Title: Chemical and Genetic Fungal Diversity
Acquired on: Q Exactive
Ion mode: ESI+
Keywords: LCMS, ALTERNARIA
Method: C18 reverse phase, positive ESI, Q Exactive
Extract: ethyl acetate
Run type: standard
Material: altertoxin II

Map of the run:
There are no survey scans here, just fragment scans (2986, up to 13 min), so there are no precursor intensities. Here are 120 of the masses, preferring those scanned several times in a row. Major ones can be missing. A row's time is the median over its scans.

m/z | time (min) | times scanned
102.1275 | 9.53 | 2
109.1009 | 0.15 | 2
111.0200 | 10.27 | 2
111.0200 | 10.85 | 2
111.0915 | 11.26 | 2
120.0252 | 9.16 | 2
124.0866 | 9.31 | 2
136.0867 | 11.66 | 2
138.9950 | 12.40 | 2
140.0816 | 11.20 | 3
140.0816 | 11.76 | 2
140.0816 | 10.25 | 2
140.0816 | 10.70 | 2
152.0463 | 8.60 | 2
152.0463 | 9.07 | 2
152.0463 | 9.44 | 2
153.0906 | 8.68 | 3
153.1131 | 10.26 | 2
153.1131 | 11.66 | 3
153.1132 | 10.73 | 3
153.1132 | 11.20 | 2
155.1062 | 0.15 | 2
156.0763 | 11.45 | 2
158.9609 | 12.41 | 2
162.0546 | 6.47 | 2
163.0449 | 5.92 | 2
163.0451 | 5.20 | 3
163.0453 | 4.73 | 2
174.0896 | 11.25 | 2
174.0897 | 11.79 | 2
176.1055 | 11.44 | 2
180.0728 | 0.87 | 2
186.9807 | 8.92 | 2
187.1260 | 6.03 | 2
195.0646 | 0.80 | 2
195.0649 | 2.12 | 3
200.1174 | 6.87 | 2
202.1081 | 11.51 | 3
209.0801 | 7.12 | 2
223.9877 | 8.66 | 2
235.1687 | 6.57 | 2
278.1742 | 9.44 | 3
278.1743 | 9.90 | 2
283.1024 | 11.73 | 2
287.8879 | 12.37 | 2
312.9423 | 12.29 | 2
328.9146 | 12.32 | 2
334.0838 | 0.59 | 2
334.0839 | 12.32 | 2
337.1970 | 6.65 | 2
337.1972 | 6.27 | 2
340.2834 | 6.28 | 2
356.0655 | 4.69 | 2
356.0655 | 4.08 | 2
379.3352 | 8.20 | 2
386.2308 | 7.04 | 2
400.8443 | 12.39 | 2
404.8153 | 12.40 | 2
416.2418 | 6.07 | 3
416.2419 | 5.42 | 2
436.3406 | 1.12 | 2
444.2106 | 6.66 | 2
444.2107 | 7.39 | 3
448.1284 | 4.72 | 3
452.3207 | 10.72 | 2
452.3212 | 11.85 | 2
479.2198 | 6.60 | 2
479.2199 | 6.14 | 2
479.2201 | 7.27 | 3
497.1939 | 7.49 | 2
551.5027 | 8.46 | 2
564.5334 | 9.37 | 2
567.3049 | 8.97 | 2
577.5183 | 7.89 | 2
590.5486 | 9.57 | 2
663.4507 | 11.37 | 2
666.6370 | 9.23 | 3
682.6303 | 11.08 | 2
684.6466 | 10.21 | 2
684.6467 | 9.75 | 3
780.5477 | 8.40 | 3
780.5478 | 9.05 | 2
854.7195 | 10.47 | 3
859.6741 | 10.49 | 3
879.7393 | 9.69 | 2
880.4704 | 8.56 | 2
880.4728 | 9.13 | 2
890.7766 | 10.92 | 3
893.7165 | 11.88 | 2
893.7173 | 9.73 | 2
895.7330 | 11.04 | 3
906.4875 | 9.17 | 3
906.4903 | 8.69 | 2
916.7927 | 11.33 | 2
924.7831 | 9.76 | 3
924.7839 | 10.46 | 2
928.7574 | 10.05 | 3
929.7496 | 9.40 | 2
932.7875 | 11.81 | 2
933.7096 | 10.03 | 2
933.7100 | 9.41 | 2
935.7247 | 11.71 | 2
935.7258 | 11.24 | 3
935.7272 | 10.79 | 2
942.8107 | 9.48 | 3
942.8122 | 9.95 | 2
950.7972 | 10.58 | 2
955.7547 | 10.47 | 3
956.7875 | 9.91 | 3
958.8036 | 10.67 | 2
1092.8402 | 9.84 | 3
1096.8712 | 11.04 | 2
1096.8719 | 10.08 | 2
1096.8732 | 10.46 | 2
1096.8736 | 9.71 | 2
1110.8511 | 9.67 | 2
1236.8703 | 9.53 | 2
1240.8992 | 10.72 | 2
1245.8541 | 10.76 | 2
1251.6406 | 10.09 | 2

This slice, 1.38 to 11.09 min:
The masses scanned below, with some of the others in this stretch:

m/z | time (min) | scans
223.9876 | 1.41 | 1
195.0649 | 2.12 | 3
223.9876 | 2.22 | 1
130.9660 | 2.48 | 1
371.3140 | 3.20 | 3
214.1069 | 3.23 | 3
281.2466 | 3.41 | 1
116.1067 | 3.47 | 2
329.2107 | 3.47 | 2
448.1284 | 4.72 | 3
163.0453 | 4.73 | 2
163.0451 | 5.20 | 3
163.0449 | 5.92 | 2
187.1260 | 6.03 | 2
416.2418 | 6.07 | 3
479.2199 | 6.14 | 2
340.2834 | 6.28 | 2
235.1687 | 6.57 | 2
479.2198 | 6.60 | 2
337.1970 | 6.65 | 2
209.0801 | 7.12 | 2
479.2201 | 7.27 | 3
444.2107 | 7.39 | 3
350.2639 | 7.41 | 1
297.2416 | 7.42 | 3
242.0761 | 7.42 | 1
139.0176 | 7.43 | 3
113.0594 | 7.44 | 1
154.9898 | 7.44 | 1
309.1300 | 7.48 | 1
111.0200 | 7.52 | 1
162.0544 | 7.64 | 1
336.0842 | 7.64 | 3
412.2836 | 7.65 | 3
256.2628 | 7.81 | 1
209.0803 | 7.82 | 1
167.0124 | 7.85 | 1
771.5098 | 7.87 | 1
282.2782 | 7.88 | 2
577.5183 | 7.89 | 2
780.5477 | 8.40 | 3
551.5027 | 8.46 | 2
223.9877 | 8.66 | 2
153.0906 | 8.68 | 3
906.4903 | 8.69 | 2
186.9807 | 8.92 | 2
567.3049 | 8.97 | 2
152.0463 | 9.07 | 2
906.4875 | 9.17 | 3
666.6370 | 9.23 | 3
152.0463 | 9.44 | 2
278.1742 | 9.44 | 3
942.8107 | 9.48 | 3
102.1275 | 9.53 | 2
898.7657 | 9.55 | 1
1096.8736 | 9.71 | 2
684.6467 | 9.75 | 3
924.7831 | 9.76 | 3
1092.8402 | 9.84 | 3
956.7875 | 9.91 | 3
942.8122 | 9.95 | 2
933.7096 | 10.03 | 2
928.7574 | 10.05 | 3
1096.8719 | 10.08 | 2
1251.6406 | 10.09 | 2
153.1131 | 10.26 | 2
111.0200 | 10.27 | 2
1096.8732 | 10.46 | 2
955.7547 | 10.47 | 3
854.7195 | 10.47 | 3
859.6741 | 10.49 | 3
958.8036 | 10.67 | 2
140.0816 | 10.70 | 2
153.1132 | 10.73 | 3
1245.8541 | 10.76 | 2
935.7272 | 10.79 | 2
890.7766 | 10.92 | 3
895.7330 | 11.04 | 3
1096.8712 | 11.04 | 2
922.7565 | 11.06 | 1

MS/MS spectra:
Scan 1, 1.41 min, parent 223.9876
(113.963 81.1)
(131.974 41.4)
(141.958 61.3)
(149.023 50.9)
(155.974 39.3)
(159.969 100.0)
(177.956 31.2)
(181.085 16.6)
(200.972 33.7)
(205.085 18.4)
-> Reads as inorganic or metal-containing ion. Confidence 0.80.

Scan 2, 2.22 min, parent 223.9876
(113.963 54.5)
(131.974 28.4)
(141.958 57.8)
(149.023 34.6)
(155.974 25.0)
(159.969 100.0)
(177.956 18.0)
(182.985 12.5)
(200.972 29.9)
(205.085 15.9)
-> Reads as inorganic or metal-containing ion. Confidence 0.80.

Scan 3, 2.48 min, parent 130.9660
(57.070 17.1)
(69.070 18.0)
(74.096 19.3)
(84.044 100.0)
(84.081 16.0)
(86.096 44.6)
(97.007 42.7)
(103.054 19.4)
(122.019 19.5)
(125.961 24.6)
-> Unknown.

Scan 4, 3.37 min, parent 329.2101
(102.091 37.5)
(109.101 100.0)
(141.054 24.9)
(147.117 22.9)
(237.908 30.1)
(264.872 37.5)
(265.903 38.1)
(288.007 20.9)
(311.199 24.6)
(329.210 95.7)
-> Composition C21H29O3+; not identified further. Confidence 1.00.
Peak formulas, by exact mass:
- 109.101: C8H13+
- 141.054: C7H9O3+
- 147.117: C11H15+
- 311.199: C21H27O2+ (H2O lost)
- 329.210: precursor
Structure candidates for C21H28O3 [M+H]+, most likely first:
- CC(C)=CC=CC(C)C1=CCC2(C)OC3=C(CC12)C(=O)C(O)CC3 (in silico), p=10%
- none of these, p=90%

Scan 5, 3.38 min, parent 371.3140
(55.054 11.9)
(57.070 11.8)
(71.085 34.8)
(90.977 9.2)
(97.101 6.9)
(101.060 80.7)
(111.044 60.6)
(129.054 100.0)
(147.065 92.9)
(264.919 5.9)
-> Tentative: Di(2-ethylhexyl) adipate (C22H42O4, [M+H]+), CCCCC(CC)COC(=O)CCCCC(=O)OCC(CC)CCCC, or a close isomer.
Peak formulas, by exact mass:
- 55.054: C4H7+
- 57.070: C4H9+
- 71.085: C5H11+
- 101.060: C5H9O2+
- 111.044: C6H7O2+
- 129.054: C6H9O3+
- 147.065: C6H11O4+

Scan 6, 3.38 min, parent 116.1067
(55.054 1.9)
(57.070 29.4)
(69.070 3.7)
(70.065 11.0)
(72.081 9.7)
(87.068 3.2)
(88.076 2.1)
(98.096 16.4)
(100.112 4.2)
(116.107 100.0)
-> Composition C6H14NO+; not identified further. Confidence 1.00.
Peak formulas, by exact mass:
- 55.054: C4H7+ (C2H7NO lost)
- 57.070: C4H9+ (C2H5NO lost)
- 69.070: C5H9+ (CH5NO lost)
- 70.065: C4H8N+ (C2H6O lost)
- 72.081: C4H10N+ (C2H4O lost)
- 88.076: C4H10NO+ (C2H4 lost)
- 98.096: C6H12N+ (H2O lost)
- 116.107: precursor

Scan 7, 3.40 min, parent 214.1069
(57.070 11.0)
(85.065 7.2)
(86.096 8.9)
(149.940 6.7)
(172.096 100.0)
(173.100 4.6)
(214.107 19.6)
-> Composition C10H16NO4+; not identified further. Confidence 1.00.
Peak formulas, by exact mass:
- 57.070: C4H9+
- 85.065: C5H9O+
- 86.096: C5H12N+
- 172.096: C8H14NO3+ (C2H2O lost)
- 214.107: precursor

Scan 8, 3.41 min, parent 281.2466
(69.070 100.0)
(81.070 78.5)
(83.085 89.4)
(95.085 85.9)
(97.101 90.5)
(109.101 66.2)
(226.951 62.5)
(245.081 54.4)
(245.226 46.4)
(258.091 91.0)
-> Composition C18H33O2+; not identified further. Confidence 1.00.
Peak formulas, by exact mass:
- 69.070: C5H9+
- 81.070: C6H9+
- 83.085: C6H11+
- 95.085: C7H11+
- 97.101: C7H13+
- 109.101: C8H13+
- 245.226: C18H29+ (2 H2O lost)

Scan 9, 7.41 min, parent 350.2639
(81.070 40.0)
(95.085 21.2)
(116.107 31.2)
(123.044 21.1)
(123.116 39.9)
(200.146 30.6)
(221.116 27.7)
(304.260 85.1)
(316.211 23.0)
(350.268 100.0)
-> Low-mass fragments fit 123.116 C9H15+, 123.044 C7H7O2+, 116.107 C6H14NO+, 95.085 C7H11+, 81.070 C6H9+.

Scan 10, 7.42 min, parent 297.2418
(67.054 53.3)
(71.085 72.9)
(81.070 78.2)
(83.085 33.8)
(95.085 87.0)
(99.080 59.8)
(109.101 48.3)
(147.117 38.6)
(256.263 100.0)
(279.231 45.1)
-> Composition C18H33O3+; not identified further. Confidence 1.00.
Peak formulas, by exact mass:
- 67.054: C5H7+
- 71.085: C5H11+
- 81.070: C6H9+
- 83.085: C6H11+
- 95.085: C7H11+
- 99.080: C6H11O+
- 109.101: C8H13+
- 147.117: C11H15+
- 279.231: C18H31O2+ (H2O lost)

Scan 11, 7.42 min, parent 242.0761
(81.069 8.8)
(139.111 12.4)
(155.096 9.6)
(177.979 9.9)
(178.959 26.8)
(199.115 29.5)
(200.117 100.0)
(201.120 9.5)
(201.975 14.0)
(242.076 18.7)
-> Unassigned.

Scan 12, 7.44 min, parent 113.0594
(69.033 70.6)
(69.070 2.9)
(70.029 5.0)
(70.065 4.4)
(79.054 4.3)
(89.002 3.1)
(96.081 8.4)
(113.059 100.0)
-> [M+H-H2O]+ of C6H10O3; best candidate, uncertain: (Hydroxyethyl)methacrylate, C=C(C)C(=O)OCCO. Confidence 0.67.
Peak formulas, by exact mass:
- 69.033: C4H5O+ (C2H4O lost)
- 69.070: C5H9+ (CO2 lost)
- 113.059: precursor
Structure candidates for C6H10O3 [M+H-H2O]+, most likely first:
- (Hydroxyethyl)methacrylate, C=C(C)C(=O)OCCO, p=67%
- none of these, p=33%

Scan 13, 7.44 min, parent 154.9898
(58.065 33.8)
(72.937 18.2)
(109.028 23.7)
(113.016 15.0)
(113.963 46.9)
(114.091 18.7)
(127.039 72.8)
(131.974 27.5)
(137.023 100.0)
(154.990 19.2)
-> Reads as iron adduct ion (FeC4H7N2O+). This scan alone may not settle the call. Confidence 0.91.

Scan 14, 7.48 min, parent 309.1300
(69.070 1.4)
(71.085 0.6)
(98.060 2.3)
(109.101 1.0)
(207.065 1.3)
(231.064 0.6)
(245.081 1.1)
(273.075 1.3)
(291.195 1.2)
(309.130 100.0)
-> Tentative composition C14H22NaO6+. This scan alone may not settle the call. Confidence 0.71.
Peak formulas, by exact mass:
- 69.070: C5H9+
- 71.085: C5H11+
- 109.101: C8H13+
- 207.065: C11H11O4+
- 309.130: precursor

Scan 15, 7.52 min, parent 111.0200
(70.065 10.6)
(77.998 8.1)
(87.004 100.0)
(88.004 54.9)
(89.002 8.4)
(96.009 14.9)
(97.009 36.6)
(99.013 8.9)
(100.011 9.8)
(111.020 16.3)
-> Unassigned.

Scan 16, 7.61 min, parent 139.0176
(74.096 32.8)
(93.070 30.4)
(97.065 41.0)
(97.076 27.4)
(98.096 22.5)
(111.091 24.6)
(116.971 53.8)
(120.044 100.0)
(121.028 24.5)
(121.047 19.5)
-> No confident match or formula.

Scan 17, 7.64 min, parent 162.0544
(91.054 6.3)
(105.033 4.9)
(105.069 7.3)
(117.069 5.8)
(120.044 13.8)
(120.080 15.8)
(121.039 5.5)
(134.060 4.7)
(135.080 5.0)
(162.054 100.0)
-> C9H8NO2+; most likely C9H7NO2 as [M+H]+. No structure assigned.

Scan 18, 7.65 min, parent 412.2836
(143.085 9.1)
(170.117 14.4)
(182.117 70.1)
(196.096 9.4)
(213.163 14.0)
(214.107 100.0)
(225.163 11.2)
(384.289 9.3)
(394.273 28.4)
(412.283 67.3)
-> Composition C26H38NO3+; not identified further. Confidence 0.99.
Peak formulas, by exact mass:
- 143.085: C11H11+
- 170.117: C9H16NO2+
- 182.117: C10H16NO2+
- 196.096: C10H14NO3+
- 213.163: C16H21+
- 225.163: C17H21+
- 384.289: C25H38NO2+ (CO lost)
- 394.273: C26H36NO2+ (H2O lost)
- 412.283: precursor

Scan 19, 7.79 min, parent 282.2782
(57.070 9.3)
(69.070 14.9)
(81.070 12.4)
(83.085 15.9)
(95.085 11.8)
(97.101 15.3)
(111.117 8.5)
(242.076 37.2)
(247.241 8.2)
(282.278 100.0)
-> Composition C18H36NO+; not identified further. Confidence 0.99. Class: Fatty Acyls.
Peak formulas, by exact mass:
- 57.070: C4H9+
- 69.070: C5H9+
- 81.070: C6H9+
- 83.085: C6H11+
- 95.085: C7H11+
- 97.101: C7H13+
- 111.117: C8H15+
- 247.241: C18H31+ (H2O + NH3 lost)
- 282.278: precursor

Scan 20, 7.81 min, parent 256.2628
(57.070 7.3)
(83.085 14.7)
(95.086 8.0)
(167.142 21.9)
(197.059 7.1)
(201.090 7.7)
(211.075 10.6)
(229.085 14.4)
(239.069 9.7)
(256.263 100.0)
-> C16H34NO+; most likely C16H33NO as [M+H]+. No structure assigned.

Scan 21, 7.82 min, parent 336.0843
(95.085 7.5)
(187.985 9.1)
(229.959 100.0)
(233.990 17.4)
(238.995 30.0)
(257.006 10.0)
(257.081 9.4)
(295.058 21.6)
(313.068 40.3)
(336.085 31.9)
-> Low-mass fragments fit 95.085 C7H11+.

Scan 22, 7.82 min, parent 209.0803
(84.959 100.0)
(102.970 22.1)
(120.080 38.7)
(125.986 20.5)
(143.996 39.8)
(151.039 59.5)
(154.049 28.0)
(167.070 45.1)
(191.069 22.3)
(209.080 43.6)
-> Precursor loses H2O to 191.069, C2H2O to 167.070. Low-mass fragments fit 154.049 C7H8NO3+.

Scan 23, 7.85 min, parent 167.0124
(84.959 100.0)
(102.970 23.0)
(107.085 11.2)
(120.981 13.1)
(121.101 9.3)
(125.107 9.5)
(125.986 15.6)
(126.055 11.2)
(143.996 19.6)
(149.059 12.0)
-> Tentative composition C11H3O2+. May be an in-source fragment.

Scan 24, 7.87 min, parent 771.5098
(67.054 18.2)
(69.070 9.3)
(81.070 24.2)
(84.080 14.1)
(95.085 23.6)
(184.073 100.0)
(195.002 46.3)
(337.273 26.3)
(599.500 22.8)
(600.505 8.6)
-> Low-mass fragments fit 95.085 C7H11+, 84.080 C5H10N+, 81.070 C6H9+, 69.070 C5H9+, 67.054 C5H7+.

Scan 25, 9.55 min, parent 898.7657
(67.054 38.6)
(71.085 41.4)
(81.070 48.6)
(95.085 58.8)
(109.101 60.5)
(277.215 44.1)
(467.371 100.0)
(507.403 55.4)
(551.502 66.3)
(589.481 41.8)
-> Low-mass fragments fit 109.101 C8H13+, 95.085 C7H11+, 81.070 C6H9+, 71.085 C5H11+, 67.054 C5H7+.

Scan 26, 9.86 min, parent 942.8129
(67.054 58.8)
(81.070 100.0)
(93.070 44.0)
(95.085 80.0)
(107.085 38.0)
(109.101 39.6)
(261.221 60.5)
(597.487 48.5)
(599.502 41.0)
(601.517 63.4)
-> Tentative composition C59H108NO7+.
Peak formulas, by exact mass:
- 67.054: C5H7+
- 81.070: C6H9+
- 93.070: C7H9+
- 95.085: C7H11+
- 107.085: C8H11+
- 109.101: C8H13+
- 261.221: C18H29O+
- 597.487: C39H65O4+
- 599.502: C39H67O4+
- 601.517: C39H69O4+

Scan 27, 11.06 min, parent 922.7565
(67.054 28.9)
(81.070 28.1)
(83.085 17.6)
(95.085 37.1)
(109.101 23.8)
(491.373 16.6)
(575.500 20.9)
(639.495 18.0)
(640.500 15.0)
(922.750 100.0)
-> Tentative composition C57H102NaO7+.

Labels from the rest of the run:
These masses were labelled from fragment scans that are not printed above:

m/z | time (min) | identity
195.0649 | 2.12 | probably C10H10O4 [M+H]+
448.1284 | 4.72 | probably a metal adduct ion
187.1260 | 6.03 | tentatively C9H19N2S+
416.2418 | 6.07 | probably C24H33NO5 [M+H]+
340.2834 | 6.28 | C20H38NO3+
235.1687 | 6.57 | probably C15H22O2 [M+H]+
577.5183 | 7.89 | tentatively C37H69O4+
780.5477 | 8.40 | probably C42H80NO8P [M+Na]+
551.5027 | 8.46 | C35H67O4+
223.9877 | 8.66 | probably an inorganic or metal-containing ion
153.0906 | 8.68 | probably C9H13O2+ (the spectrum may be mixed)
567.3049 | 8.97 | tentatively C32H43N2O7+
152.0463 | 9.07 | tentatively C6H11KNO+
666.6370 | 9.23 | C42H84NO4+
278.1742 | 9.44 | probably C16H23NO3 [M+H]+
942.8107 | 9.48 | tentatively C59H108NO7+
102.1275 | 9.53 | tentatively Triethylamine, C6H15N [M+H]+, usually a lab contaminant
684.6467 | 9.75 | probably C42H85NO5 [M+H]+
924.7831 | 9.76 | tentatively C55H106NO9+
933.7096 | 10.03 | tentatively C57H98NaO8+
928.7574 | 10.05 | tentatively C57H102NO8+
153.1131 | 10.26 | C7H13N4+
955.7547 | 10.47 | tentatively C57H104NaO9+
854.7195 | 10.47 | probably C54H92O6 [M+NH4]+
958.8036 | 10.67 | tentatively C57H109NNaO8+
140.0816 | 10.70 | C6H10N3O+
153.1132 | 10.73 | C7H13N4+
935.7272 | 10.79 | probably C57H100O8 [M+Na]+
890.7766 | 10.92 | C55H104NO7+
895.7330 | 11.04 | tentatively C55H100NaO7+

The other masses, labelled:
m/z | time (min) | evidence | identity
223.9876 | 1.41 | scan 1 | probably an inorganic or metal-containing ion
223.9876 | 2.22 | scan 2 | probably an inorganic or metal-containing ion
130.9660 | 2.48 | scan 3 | unknown
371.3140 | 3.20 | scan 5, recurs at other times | tentatively Di(2-ethylhexyl) adipate or an isomer, C22H42O4 [M+H]+, usually a lab contaminant (perhaps background, or a peak's tail)
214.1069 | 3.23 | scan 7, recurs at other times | C10H16NO4+ (perhaps background, or a peak's tail)
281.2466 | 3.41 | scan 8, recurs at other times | C18H33O2+ (perhaps background, or a peak's tail)
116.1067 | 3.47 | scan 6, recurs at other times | C6H14NO+ (perhaps background, or a peak's tail)
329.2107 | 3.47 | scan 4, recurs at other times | C21H29O3+ (perhaps background, or a peak's tail)
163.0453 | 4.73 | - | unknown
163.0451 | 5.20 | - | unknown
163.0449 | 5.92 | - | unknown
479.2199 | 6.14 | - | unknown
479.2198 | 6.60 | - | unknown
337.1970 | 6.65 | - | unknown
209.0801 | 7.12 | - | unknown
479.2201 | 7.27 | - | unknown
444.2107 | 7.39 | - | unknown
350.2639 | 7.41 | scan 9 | unknown
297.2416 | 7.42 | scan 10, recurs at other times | C18H33O3+ (perhaps background, or a peak's tail)
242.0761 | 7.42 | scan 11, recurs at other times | unknown (perhaps background, or a peak's tail)
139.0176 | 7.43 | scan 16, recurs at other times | unknown (perhaps background, or a peak's tail)
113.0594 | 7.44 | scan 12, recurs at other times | tentatively (Hydroxyethyl)methacrylate, C6H10O3 [M+H-H2O]+, usually a lab contaminant (perhaps background, or a peak's tail)
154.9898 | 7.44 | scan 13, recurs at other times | probably an iron adduct ion (perhaps background, or a peak's tail)
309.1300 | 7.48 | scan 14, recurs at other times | tentatively C14H22NaO6+ (perhaps background, or a peak's tail)
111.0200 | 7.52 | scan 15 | unknown
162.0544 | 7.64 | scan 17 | probably C9H7NO2 [M+H]+
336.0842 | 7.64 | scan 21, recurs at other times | unknown (perhaps background, or a peak's tail)
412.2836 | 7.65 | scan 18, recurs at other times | C26H38NO3+ (perhaps background, or a peak's tail)
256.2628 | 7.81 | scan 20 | probably C16H33NO [M+H]+
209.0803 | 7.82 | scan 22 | unknown
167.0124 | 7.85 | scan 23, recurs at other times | tentatively C11H3O2+ (perhaps background, or a peak's tail)
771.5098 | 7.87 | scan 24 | unknown
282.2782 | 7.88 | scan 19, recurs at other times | C18H36NO+ (perhaps background, or a peak's tail)
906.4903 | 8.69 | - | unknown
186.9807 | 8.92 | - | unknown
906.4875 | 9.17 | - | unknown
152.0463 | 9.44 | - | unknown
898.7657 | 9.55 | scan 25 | unknown
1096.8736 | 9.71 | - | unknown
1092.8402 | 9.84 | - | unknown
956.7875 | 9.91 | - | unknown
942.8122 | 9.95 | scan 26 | tentatively C59H108NO7+
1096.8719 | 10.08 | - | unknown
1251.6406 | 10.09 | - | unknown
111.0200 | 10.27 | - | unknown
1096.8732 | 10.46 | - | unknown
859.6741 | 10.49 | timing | probably [M+Na]+ of the molecule that gives 854.7195 (C54H92O6)
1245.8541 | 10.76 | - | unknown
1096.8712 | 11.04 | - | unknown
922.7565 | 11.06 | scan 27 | perhaps an isotope peak of C57H102NaO7+

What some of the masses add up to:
- At 10.47 min, 2 masses probably come from one molecule, C54H92O6: 854.7195 [M+NH4]+ and 859.6741 [M+Na]+.